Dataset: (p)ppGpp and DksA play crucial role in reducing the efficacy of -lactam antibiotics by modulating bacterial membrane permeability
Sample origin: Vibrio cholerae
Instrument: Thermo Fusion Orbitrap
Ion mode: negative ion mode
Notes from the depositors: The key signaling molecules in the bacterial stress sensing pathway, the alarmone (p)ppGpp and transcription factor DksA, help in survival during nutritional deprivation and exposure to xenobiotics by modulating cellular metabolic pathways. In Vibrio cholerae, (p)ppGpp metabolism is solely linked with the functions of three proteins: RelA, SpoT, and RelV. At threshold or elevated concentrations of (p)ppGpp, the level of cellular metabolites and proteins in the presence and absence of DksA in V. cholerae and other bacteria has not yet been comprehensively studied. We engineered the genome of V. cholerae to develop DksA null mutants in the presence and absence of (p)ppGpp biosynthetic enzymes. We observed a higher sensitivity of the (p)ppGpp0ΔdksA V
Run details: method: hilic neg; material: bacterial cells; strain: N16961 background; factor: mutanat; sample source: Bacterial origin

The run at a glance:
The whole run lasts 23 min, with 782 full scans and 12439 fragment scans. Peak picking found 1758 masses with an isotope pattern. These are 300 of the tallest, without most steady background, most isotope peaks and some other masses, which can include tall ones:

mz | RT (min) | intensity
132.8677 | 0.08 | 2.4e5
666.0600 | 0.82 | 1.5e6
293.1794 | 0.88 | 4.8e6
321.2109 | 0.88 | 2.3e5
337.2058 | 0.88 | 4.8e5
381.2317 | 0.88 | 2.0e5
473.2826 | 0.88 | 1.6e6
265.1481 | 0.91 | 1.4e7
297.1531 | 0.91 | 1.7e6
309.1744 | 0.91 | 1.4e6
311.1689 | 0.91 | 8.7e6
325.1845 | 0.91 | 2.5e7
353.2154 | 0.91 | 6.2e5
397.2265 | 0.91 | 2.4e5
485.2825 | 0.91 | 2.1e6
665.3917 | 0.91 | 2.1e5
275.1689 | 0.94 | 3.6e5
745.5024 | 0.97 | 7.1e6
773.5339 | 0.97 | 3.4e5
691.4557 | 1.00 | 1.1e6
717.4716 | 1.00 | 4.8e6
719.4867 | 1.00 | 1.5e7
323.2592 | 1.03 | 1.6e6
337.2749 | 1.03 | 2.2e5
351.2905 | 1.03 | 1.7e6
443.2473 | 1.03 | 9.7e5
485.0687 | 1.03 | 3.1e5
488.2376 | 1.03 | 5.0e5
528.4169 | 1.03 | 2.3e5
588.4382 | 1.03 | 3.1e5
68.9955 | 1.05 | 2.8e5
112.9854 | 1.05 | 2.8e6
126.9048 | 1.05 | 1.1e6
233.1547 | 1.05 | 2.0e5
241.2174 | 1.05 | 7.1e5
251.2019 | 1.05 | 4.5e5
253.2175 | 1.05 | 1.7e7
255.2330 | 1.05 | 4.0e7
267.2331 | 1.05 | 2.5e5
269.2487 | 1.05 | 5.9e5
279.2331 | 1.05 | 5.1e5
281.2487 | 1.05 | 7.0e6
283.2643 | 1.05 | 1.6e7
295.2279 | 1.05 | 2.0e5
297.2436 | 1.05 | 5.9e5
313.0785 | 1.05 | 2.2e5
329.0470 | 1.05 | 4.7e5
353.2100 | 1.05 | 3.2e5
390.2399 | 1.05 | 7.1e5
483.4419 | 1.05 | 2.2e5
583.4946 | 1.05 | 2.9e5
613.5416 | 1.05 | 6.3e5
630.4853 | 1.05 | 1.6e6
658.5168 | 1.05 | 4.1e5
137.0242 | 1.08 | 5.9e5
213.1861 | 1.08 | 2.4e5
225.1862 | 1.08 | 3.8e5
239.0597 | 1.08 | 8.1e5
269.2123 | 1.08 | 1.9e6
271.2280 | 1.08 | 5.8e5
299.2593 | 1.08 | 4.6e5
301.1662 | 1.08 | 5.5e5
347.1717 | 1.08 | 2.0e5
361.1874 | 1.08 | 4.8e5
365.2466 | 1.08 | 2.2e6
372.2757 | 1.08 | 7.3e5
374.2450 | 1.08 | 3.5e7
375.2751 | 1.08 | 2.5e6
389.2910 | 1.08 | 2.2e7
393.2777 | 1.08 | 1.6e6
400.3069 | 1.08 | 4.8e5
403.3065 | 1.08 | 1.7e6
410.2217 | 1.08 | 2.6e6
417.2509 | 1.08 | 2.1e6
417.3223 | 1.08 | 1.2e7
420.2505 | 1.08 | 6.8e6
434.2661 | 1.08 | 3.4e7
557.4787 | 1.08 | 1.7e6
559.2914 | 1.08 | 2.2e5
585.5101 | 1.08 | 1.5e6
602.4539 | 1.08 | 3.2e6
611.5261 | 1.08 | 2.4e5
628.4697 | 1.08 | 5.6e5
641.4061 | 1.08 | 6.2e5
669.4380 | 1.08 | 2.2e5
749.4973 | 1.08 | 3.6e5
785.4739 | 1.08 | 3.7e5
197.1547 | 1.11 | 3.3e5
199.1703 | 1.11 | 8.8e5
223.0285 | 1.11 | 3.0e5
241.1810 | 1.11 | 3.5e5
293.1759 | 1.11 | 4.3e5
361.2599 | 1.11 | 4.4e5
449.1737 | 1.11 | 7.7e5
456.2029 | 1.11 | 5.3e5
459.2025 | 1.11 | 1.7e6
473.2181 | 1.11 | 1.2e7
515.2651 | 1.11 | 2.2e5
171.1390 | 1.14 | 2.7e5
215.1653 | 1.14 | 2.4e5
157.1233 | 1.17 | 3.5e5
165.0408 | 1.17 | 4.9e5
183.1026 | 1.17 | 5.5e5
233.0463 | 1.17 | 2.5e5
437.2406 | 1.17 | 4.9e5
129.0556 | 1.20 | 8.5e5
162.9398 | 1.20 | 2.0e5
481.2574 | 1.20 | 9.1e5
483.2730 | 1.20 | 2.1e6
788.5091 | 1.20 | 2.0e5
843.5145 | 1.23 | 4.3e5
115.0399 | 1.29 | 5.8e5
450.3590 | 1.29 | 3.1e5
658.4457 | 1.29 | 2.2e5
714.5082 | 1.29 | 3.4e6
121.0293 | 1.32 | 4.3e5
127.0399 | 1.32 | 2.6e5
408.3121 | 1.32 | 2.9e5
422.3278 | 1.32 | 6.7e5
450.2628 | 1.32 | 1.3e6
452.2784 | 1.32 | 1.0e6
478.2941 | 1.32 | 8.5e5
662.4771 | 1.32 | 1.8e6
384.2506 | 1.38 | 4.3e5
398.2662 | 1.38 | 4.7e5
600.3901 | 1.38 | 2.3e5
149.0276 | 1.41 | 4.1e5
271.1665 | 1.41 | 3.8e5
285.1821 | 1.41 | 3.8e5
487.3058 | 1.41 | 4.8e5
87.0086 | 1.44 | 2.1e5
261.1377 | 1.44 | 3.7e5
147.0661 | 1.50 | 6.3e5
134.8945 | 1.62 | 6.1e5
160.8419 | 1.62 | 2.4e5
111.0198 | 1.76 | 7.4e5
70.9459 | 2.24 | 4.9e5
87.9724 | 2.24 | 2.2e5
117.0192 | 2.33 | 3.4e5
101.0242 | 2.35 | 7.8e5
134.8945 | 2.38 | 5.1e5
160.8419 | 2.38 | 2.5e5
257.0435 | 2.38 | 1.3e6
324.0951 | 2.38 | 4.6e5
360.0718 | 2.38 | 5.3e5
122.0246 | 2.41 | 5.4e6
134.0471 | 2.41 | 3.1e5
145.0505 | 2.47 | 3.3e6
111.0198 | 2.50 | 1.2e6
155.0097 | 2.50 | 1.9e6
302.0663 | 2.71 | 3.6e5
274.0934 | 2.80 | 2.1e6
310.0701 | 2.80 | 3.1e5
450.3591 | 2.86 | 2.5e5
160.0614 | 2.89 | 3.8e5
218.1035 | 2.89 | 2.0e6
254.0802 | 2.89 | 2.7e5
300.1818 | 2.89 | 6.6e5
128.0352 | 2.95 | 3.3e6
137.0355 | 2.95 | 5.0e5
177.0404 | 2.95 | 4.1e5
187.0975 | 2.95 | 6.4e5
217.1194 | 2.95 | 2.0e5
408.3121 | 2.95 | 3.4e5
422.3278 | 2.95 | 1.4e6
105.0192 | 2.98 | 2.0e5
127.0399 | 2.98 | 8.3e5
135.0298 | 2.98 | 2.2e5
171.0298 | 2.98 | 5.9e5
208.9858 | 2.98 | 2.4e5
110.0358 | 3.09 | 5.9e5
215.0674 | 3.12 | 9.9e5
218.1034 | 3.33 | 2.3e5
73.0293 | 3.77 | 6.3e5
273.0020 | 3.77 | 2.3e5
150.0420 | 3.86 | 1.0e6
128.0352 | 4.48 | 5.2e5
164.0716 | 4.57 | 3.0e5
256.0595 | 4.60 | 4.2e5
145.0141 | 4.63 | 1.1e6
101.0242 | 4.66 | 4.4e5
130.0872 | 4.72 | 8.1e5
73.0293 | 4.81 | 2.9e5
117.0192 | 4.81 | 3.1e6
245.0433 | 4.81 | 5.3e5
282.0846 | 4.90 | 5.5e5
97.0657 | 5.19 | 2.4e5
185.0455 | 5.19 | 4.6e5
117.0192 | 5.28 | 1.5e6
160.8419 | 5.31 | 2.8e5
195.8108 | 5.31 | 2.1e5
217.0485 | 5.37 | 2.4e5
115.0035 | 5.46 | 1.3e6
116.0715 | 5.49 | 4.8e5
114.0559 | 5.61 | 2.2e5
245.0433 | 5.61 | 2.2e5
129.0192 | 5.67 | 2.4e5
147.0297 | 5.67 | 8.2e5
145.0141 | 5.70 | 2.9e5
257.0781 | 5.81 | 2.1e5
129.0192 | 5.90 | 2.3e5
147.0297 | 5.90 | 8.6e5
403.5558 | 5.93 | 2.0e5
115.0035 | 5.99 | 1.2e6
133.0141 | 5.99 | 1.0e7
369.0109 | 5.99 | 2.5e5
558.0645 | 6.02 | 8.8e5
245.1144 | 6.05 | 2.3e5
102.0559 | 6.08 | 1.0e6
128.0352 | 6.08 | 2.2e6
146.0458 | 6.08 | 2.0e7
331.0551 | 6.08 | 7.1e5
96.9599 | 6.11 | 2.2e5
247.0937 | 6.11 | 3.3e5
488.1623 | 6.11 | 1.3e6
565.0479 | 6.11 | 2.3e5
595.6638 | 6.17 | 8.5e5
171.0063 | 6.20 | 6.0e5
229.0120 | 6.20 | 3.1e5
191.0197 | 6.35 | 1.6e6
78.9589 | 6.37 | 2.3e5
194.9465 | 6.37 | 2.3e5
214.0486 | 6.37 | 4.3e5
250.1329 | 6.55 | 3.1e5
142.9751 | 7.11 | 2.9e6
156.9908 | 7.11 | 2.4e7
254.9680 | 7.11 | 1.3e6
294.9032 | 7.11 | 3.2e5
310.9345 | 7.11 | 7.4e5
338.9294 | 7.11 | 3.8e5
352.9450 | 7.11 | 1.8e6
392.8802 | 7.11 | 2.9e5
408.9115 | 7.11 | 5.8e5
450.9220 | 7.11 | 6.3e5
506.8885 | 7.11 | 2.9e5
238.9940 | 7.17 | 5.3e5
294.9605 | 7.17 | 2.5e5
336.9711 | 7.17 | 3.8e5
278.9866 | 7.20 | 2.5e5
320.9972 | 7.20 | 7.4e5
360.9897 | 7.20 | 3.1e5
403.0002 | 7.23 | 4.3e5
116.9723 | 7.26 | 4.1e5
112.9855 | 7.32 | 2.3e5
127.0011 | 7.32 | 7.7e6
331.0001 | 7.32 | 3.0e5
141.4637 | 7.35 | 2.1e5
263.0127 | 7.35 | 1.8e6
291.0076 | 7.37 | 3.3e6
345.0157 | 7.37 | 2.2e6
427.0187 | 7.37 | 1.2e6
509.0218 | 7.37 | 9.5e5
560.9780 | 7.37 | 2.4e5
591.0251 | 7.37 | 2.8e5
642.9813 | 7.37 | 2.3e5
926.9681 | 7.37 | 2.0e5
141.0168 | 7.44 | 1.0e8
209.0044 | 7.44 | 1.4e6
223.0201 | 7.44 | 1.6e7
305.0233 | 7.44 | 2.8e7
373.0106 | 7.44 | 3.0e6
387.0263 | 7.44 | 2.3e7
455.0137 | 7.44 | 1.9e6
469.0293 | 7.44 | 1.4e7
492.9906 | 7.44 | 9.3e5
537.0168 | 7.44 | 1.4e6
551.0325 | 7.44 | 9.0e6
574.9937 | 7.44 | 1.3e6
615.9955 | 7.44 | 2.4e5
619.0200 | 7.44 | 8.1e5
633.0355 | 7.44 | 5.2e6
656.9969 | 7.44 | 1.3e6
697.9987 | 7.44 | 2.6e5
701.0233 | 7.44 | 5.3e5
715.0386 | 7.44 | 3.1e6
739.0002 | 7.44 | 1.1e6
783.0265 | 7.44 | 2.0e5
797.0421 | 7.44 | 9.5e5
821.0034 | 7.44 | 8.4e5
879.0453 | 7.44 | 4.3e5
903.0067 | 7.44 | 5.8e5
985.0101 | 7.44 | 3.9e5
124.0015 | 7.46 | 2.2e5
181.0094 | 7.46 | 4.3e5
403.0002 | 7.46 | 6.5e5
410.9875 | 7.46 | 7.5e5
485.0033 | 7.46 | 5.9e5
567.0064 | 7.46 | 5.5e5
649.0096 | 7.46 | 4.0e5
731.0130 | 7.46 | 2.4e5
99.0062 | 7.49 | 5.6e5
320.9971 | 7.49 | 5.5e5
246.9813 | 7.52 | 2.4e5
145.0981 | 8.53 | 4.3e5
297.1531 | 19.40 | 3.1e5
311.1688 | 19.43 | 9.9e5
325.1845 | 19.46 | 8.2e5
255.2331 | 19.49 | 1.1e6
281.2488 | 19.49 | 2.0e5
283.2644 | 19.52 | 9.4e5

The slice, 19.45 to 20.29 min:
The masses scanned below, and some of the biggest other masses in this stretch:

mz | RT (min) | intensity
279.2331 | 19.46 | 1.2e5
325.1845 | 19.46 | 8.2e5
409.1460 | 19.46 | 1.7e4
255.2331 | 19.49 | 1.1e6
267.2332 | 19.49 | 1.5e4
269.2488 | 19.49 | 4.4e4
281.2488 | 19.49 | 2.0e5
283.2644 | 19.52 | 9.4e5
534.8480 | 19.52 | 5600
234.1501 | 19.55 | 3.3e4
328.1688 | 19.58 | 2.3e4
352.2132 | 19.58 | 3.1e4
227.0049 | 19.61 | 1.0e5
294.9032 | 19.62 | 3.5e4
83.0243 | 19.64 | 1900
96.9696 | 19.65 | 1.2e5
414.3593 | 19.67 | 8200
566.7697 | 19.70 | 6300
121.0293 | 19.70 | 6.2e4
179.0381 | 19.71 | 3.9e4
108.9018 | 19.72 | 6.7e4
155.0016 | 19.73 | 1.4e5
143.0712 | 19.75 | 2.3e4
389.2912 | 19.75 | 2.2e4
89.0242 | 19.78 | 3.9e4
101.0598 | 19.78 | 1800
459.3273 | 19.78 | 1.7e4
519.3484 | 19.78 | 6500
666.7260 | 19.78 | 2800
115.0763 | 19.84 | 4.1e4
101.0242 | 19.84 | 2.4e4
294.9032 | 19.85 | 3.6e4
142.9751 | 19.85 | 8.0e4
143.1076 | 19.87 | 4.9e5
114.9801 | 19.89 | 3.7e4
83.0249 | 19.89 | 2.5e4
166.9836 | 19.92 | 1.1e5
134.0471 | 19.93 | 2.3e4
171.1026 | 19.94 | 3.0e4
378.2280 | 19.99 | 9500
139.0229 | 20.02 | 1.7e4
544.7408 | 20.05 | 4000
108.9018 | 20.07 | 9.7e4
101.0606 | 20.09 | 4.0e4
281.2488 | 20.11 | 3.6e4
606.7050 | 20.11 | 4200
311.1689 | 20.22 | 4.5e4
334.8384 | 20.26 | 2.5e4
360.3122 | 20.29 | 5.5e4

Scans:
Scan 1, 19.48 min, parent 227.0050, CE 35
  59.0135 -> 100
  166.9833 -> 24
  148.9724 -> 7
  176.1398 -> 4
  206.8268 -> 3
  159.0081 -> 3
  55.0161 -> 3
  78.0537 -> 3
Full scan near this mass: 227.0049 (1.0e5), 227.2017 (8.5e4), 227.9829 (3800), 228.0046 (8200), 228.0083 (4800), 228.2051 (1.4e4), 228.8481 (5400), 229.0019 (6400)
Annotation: Precursor loses C2H4O2 to 166.9833. Tentative formulas, best first: C6H11O5S2-, score 0.43.

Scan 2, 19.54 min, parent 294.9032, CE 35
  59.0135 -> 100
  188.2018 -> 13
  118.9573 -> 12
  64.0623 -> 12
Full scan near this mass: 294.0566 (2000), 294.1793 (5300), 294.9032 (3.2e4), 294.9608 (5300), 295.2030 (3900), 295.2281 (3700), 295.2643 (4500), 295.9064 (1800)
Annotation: Probably not a sample metabolite as such: salt cluster ion, C4H6O8ClK2-. A better scan would help confirm this.

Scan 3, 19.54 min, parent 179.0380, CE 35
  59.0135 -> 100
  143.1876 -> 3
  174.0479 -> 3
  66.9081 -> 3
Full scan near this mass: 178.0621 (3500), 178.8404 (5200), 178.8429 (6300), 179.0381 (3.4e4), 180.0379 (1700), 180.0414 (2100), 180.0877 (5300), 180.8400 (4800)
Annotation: Likely formula C6H12O4S ([M-H]-, ion C6H11O4S-). A better scan would help confirm this.
Annotated peaks:
- 59.0135 = C2H3O2-

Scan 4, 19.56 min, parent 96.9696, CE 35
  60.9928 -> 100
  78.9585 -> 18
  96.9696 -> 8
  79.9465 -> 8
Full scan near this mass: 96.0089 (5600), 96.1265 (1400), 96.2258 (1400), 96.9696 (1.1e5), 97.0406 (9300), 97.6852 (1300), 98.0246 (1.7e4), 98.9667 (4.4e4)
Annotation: Likely formula CH3ClO3 ([M-H]-, ion CH2ClO3-). A better scan would help confirm this.
Annotated peaks:
- 60.9928 = CHO3- (HCl lost)
- 78.9585 = CClO2- (H2O lost)
- 96.9696 = CH2ClO3- precursor
Candidates, with the chance of each:
- chloromethanetriol, OC(O)(O)Cl as [M-H]- (0.21)
- Carbonic acid, O=C(O)O as [M+Cl]- (0.13)
- something else (0.66)

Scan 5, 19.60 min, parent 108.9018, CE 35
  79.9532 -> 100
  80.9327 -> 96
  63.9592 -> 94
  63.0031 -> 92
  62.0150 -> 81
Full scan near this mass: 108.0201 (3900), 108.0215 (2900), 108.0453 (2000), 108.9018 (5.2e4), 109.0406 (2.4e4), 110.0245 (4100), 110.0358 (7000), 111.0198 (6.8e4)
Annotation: Reads as inorganic or metal-containing ion.

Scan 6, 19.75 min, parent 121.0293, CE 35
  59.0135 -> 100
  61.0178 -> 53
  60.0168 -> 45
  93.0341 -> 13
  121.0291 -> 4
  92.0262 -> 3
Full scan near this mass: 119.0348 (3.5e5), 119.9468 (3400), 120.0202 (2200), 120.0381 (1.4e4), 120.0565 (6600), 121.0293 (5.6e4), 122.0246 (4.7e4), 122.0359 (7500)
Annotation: Likely formula C7H6O2 ([M-H]-, ion C7H5O2-).

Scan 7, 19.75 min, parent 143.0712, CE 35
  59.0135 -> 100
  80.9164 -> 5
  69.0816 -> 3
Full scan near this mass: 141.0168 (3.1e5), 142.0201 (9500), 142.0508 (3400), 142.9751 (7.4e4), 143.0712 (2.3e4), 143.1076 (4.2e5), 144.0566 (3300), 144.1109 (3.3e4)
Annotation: Likely formula C7H12O3 ([M-H]-, ion C7H11O3-). The spectrum may be mixed.
Annotated peaks:
- 59.0135 = C2H3O2- (C5H8O lost)

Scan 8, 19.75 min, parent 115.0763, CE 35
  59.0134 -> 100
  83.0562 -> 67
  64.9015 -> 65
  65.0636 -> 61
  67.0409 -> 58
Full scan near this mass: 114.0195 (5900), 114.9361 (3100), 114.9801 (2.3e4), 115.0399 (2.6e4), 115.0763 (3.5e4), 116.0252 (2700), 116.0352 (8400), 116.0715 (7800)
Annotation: Composition C6H11O2-; not identified further. A better scan would help confirm this. Some main peaks are unassigned, so the spectrum may be mixed. The spectrum may be mixed.

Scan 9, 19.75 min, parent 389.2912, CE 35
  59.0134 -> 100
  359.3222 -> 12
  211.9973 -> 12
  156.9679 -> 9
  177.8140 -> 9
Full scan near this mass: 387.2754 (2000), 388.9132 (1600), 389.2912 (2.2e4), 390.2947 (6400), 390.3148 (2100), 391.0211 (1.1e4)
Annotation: Best ion formula, uncertain: C21H41O6-.
Annotated peaks:
- 59.0134 = C2H3O2-

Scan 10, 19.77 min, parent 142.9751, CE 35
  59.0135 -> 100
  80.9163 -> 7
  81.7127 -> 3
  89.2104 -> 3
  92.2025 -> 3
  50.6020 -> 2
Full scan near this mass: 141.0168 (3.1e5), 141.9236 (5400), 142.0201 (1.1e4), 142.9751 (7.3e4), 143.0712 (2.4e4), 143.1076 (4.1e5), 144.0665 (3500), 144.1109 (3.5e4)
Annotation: Best ion formula, uncertain: C2H4ClO5-. This ion alone may not settle the call. The spectrum may be mixed.

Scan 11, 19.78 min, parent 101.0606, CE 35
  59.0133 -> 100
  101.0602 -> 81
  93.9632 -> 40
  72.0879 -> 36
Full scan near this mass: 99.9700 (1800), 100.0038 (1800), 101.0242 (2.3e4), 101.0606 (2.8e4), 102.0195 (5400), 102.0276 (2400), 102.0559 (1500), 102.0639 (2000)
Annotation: Likely formula C5H10O2 ([M-H]-, ion C5H9O2-). A better scan would help confirm this.
Annotated peaks:
- 59.0133 = C2H3O2- (C3H6 lost)
- 101.0602 = C5H9O2- precursor
Candidates for C5H10O2 [M-H]-, with the chance of each:
- Propyl acetate, CCCOC(C)=O (0.14)
- Isopropyl acetate, CC(=O)OC(C)C (0.07)
- Methyl butyrate, CCCC(=O)OC (0.04)
- Tetrahydrofurfuryl alcohol, OCC1CCCO1 (0.04)
- something else (0.71)

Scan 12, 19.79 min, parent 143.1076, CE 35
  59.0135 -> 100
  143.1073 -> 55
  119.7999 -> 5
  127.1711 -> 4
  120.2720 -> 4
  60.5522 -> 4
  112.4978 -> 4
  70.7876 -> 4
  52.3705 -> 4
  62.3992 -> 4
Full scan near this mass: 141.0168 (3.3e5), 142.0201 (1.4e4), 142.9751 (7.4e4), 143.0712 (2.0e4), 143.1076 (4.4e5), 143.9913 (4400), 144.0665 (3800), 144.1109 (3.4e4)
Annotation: Likely formula C8H16O2 ([M-H]-, ion C8H15O2-). A better scan would help confirm this.
Annotated peaks:
- 59.0135 = C2H3O2- (C6H12 lost)
- 143.1073 = C8H15O2- precursor
Candidates for C8H16O2 [M-H]-, with the chance of each:
- Hexyl acetate, CCCCCCOC(C)=O (0.22)
- something else (0.78)

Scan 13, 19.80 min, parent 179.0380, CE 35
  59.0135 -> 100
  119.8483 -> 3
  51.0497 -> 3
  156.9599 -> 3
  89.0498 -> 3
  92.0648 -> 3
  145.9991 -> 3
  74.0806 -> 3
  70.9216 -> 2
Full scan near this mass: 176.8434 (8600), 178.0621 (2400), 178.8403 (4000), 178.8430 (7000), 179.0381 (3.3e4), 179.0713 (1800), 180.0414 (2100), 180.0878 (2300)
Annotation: Likely formula C6H12O4S ([M-H]-, ion C6H11O4S-). A better scan would help confirm this.
Annotated peaks:
- 59.0135 = C2H3O2-

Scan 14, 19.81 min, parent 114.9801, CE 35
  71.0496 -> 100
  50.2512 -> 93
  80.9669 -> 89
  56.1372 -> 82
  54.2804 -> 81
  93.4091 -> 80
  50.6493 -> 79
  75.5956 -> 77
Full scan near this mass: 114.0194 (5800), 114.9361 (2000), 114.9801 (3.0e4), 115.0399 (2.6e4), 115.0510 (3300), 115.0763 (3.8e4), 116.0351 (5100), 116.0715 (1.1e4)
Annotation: Best ion formula, uncertain: CH4ClO4-. This ion alone may not settle the call. Some main peaks are unassigned, so the spectrum may be mixed. The spectrum may be mixed.

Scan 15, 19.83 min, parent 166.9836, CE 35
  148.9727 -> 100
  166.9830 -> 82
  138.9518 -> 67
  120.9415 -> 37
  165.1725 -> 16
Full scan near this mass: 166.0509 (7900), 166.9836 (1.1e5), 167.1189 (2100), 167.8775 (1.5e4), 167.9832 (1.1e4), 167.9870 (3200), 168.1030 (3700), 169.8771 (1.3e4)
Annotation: Reads as inorganic or metal-containing ion. A better scan would help confirm this.

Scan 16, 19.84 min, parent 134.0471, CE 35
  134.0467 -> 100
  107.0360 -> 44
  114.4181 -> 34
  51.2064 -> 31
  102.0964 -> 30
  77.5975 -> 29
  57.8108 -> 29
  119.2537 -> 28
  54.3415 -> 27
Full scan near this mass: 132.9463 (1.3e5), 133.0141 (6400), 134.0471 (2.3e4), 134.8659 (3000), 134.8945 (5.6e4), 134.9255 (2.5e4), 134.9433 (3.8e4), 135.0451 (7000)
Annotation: Composition C5H4N5-; not identified further. A better scan would help confirm this. Some main peaks are unassigned, so the spectrum may be mixed.

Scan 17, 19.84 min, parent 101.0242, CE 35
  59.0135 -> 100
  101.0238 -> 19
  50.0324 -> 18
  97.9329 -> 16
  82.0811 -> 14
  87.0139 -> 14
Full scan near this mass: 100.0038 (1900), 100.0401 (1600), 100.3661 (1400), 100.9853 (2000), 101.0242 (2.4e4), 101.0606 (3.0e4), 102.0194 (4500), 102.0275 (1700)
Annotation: Composition C4H5O3-; not identified further. A better scan would help confirm this. The spectrum may be mixed.
Annotated peaks:
- 59.0135 = C2H3O2- (C2H2O lost)
- 101.0238 = C4H5O3- precursor

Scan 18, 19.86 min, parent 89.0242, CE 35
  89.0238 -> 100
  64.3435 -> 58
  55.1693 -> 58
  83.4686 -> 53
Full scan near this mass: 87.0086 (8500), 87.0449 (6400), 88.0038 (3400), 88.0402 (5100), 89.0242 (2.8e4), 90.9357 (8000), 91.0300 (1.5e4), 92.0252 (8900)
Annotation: Composition C3H5O3-; not identified further. Possibly formed in the source. Some main peaks are unassigned, so the spectrum may be mixed.

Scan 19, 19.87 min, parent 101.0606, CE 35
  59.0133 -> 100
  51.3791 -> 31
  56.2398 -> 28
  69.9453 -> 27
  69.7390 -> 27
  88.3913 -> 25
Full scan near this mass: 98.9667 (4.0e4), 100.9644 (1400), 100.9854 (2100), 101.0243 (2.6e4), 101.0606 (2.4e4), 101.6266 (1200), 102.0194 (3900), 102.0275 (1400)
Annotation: Composition C5H9O2-; not identified further. A better scan would help confirm this. Some main peaks are unassigned, so the spectrum may be mixed. The spectrum may be mixed.

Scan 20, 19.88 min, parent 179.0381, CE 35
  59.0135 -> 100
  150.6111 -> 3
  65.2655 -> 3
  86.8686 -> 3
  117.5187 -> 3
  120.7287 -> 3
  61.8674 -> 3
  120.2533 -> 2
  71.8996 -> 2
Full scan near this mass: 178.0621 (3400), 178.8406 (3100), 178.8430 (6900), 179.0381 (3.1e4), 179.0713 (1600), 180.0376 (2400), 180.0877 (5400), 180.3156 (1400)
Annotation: Likely formula C6H12O4S ([M-H]-, ion C6H11O4S-). A better scan would help confirm this.
Annotated peaks:
- 59.0135 = C2H3O2-

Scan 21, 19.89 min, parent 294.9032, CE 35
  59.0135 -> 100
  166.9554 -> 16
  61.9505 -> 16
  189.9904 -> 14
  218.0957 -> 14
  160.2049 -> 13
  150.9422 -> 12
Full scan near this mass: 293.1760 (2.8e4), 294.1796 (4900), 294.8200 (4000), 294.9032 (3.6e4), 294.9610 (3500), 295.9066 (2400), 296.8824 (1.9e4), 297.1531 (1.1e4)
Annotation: Probably not a sample metabolite as such: salt cluster ion, C4H6O8ClK2-. A better scan would help confirm this.

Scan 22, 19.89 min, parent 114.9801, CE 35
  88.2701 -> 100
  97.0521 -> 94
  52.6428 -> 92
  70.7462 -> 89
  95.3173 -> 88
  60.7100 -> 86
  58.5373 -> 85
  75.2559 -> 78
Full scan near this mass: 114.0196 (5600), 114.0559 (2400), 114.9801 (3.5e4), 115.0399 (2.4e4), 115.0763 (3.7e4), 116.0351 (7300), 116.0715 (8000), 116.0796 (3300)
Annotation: Best ion formula, uncertain: CH4ClO4-. This ion alone may not settle the call. Some main peaks are unassigned, so the spectrum may be mixed. The spectrum may be mixed.

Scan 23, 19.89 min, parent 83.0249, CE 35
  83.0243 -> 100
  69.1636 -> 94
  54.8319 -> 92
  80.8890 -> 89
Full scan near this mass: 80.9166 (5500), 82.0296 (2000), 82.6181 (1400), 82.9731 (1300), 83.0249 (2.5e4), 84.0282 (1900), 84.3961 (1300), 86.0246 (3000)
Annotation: Best ion formula, uncertain: C3H3N2O-. A better scan would help confirm this. Some main peaks are unassigned, so the spectrum may be mixed.

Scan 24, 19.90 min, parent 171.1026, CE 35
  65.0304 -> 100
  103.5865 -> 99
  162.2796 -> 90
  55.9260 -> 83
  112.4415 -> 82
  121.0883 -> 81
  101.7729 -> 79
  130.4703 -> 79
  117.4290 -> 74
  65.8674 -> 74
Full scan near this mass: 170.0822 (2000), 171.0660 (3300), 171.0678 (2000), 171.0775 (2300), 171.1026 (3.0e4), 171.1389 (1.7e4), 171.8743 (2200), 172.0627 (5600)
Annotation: Best ion formula, uncertain: C9H15O3-. Some main peaks are unassigned, so the spectrum may be mixed.

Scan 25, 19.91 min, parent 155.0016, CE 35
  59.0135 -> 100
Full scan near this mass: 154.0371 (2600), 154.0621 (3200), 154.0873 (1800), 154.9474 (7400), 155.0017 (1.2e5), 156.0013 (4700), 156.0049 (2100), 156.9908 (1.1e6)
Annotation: Best ion formula, uncertain: C3H7O5S-. The call may need more than this one scan.
Annotated peaks:
- 59.0135 = C2H3O2- (CH4O3S lost)
Candidates for C3H8O5S [M-H]-, with the chance of each:
- LLQ, O=S(=O)(O)CC(O)CO (0.45)
- 2,2-dihydroxypropane-1-sulfonic acid, CC(O)(O)CS(=O)(=O)O (0.03)
- something else (0.52)

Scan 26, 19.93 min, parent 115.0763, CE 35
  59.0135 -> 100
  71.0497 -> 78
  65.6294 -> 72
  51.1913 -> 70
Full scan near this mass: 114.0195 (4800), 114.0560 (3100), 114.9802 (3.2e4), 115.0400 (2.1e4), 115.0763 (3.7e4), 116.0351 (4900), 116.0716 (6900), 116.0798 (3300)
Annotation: Likely formula C6H12O2 ([M-H]-, ion C6H11O2-). The spectrum may be mixed.
Annotated peaks:
- 59.0135 = C2H3O2- (C4H8 lost)
- 71.0497 = C4H7O- (C2H4O lost)
Candidates for C6H12O2 [M-H]-, with the chance of each:
- Butyl acetate, CCCCOC(C)=O (0.15)
- hexanoate, CCCCCC(=O)O (0.11)
- 3-hydroxyhexan-2-one, CCCC(O)C(C)=O (0.07)
- Isobutyl acetate, CC(=O)OCC(C)C (0.06)
- CCC(C)CC(=O)O (0.05)
- something else (0.56)

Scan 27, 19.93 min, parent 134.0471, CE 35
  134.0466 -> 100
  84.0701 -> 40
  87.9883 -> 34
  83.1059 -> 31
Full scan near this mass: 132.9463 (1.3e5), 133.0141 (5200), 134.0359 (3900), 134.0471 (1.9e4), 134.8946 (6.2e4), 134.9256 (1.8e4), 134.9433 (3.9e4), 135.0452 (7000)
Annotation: Composition C5H4N5-; not identified further. A better scan would help confirm this. Some main peaks are unassigned, so the spectrum may be mixed.

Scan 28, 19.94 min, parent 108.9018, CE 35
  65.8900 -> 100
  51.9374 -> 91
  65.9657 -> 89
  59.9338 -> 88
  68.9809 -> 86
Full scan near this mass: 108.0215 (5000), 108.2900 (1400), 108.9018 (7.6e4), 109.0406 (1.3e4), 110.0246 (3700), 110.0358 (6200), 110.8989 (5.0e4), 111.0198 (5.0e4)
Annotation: Reads as inorganic or metal-containing ion.

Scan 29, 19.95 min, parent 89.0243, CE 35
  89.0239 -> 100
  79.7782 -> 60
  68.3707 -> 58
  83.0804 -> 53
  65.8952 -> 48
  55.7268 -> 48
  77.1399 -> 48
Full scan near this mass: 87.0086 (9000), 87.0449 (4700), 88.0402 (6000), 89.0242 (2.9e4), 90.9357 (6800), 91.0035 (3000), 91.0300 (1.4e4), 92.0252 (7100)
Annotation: Best ion formula, uncertain: C3H5O3-. Possibly formed in the source. Some main peaks are unassigned, so the spectrum may be mixed.

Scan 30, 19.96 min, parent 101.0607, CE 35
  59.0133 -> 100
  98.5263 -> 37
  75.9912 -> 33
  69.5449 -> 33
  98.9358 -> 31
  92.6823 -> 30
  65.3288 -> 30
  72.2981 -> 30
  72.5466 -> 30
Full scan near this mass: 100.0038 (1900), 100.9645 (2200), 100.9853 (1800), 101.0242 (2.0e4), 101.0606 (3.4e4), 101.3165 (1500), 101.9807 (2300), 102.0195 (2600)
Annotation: Likely formula C5H10O2 ([M-H]-, ion C5H9O2-). Some main peaks are unassigned, so the spectrum may be mixed.

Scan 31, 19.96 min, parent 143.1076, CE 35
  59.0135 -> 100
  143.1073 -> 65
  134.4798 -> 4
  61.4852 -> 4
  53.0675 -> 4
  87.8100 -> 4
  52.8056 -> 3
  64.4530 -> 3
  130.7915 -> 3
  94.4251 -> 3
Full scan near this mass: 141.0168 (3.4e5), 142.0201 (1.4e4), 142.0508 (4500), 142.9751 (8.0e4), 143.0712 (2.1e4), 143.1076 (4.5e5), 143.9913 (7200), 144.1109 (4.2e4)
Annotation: Composition C8H15O2-; not identified further. A better scan would help confirm this.
Annotated peaks:
- 59.0135 = C2H3O2- (C6H12 lost)
- 143.1073 = C8H15O2- precursor

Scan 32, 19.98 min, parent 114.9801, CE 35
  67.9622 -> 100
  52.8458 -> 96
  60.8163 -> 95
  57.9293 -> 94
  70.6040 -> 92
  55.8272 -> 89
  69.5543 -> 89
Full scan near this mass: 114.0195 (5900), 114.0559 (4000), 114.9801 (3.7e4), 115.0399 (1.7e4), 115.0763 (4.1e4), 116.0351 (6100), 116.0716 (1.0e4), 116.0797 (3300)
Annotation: Best ion formula, uncertain: CH4ClO4-. This ion alone may not settle the call. Some main peaks are unassigned, so the spectrum may be mixed. The spectrum may be mixed.

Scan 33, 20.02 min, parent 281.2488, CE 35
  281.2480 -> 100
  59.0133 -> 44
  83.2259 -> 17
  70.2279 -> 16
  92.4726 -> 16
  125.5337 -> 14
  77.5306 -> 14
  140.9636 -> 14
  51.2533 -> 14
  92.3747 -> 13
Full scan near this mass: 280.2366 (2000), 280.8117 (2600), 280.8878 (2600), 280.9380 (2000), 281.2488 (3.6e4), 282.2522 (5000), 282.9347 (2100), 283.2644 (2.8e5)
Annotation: Composition C18H33O2-; not identified further. A better scan would help confirm this. Some main peaks are unassigned, so the spectrum may be mixed.

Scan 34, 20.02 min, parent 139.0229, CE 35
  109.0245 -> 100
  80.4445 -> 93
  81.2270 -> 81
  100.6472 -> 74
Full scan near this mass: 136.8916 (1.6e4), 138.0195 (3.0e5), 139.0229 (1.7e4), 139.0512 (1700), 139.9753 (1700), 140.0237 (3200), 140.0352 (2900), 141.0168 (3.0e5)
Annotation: Best ion formula, uncertain: C6H4NO3-. The selected precursor is its M+1 isotope peak.

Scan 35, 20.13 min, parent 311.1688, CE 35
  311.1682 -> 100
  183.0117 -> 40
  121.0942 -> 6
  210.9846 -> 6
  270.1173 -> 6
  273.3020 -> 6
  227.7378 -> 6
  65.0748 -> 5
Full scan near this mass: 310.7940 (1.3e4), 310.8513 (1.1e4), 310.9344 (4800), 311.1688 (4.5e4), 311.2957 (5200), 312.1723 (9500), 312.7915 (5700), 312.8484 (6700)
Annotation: Best ion formula, uncertain: C17H27O3S-.
Annotated peaks:
- 183.0117 = C8H7O3S-
- 311.1682 = C17H27O3S- precursor
Candidates for C17H28O3S [M-H]-, with the chance of each:
- C11-LAS, CCCCCCC(CCCC)c1ccc(S(=O)(=O)O)cc1 (0.23)
- 4-undecan-3-ylbenzenesulfonic acid, CCCCCCCCC(CC)c1ccc(S(=O)(=O)O)cc1 (0.06)
- 4-undecylbenzenesulfonic acid, CCCCCCCCCCCc1ccc(S(=O)(=O)O)cc1 (0.04)
- something else (0.67)

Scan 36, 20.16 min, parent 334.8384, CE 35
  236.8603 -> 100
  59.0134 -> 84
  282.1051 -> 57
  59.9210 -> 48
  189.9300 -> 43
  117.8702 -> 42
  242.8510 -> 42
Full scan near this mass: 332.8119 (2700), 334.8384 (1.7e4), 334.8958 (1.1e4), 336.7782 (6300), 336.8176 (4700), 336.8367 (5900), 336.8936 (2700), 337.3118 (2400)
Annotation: Reads as inorganic or metal-containing ion.

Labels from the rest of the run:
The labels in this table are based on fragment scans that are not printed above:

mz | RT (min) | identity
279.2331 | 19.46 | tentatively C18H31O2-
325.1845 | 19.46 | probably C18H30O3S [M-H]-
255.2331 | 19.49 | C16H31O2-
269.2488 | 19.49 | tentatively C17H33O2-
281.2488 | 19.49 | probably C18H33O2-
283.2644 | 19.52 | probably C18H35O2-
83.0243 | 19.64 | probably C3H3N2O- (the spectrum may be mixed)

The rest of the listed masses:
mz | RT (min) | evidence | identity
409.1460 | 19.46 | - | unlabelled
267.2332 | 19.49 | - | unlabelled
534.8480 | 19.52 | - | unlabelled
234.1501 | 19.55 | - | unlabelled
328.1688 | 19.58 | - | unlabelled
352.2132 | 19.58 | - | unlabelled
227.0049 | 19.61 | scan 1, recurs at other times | unlabelled (perhaps background, or a peak's tail)
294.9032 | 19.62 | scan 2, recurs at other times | probably a salt cluster ion (perhaps background, or a peak's tail)
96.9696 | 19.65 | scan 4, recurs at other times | probably CH3ClO3 [M-H]- (perhaps background, or a peak's tail)
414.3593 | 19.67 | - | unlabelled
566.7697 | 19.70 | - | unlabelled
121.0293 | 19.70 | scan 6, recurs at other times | probably C7H6O2 [M-H]- (perhaps background, or a peak's tail)
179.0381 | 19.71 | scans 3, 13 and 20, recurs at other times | probably C6H12O4S [M-H]- (perhaps background, or a peak's tail)
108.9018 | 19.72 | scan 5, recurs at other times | probably an inorganic or metal-containing ion (perhaps background, or a peak's tail)
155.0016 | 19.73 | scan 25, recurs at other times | tentatively C3H7O5S- (perhaps background, or a peak's tail)
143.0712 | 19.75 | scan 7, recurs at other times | probably C7H12O3 [M-H]- (the spectrum may be mixed) (perhaps background, or a peak's tail)
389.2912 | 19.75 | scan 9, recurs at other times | tentatively C21H41O6- (perhaps background, or a peak's tail)
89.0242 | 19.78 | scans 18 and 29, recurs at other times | probably C3H5O3- (the spectrum may be mixed) (perhaps background, or a peak's tail)
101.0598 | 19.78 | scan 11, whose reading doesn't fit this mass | unlabelled
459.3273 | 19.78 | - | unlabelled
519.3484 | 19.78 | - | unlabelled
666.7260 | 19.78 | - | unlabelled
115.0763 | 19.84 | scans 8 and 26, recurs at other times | probably C6H12O2 [M-H]- (the spectrum may be mixed) (perhaps background, or a peak's tail)
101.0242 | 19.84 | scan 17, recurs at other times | probably C4H5O3- (the spectrum may be mixed) (perhaps background, or a peak's tail)
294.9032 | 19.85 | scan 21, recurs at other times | probably a salt cluster ion (perhaps background, or a peak's tail)
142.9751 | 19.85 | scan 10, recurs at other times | tentatively C2H4ClO5- (the spectrum may be mixed) (perhaps background, or a peak's tail)
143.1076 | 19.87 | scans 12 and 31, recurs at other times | probably C8H16O2 [M-H]- (perhaps background, or a peak's tail)
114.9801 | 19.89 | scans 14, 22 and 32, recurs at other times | tentatively CH4ClO4- (the spectrum may be mixed) (perhaps background, or a peak's tail)
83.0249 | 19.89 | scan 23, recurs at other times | tentatively C3H3N2O- (the spectrum may be mixed) (perhaps background, or a peak's tail)
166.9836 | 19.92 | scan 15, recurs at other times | probably an inorganic or metal-containing ion (perhaps background, or a peak's tail)
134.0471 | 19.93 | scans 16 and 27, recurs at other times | probably C5H4N5- (the spectrum may be mixed) (perhaps background, or a peak's tail)
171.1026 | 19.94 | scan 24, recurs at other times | tentatively C9H15O3- (the spectrum may be mixed) (perhaps background, or a peak's tail)
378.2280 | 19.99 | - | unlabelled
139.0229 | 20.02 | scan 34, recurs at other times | perhaps an isotope peak of C6H4NO3- (perhaps background, or a peak's tail)
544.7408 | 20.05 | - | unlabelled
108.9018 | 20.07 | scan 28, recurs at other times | probably an inorganic or metal-containing ion (perhaps background, or a peak's tail)
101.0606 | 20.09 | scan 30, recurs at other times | probably C5H10O2 [M-H]- (the spectrum may be mixed) (perhaps background, or a peak's tail)
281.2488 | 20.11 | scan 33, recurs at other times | probably C18H33O2- (the spectrum may be mixed) (perhaps background, or a peak's tail)
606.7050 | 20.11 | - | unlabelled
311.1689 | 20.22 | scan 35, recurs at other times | tentatively C17H27O3S- (perhaps background, or a peak's tail)
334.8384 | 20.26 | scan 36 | probably an inorganic or metal-containing ion
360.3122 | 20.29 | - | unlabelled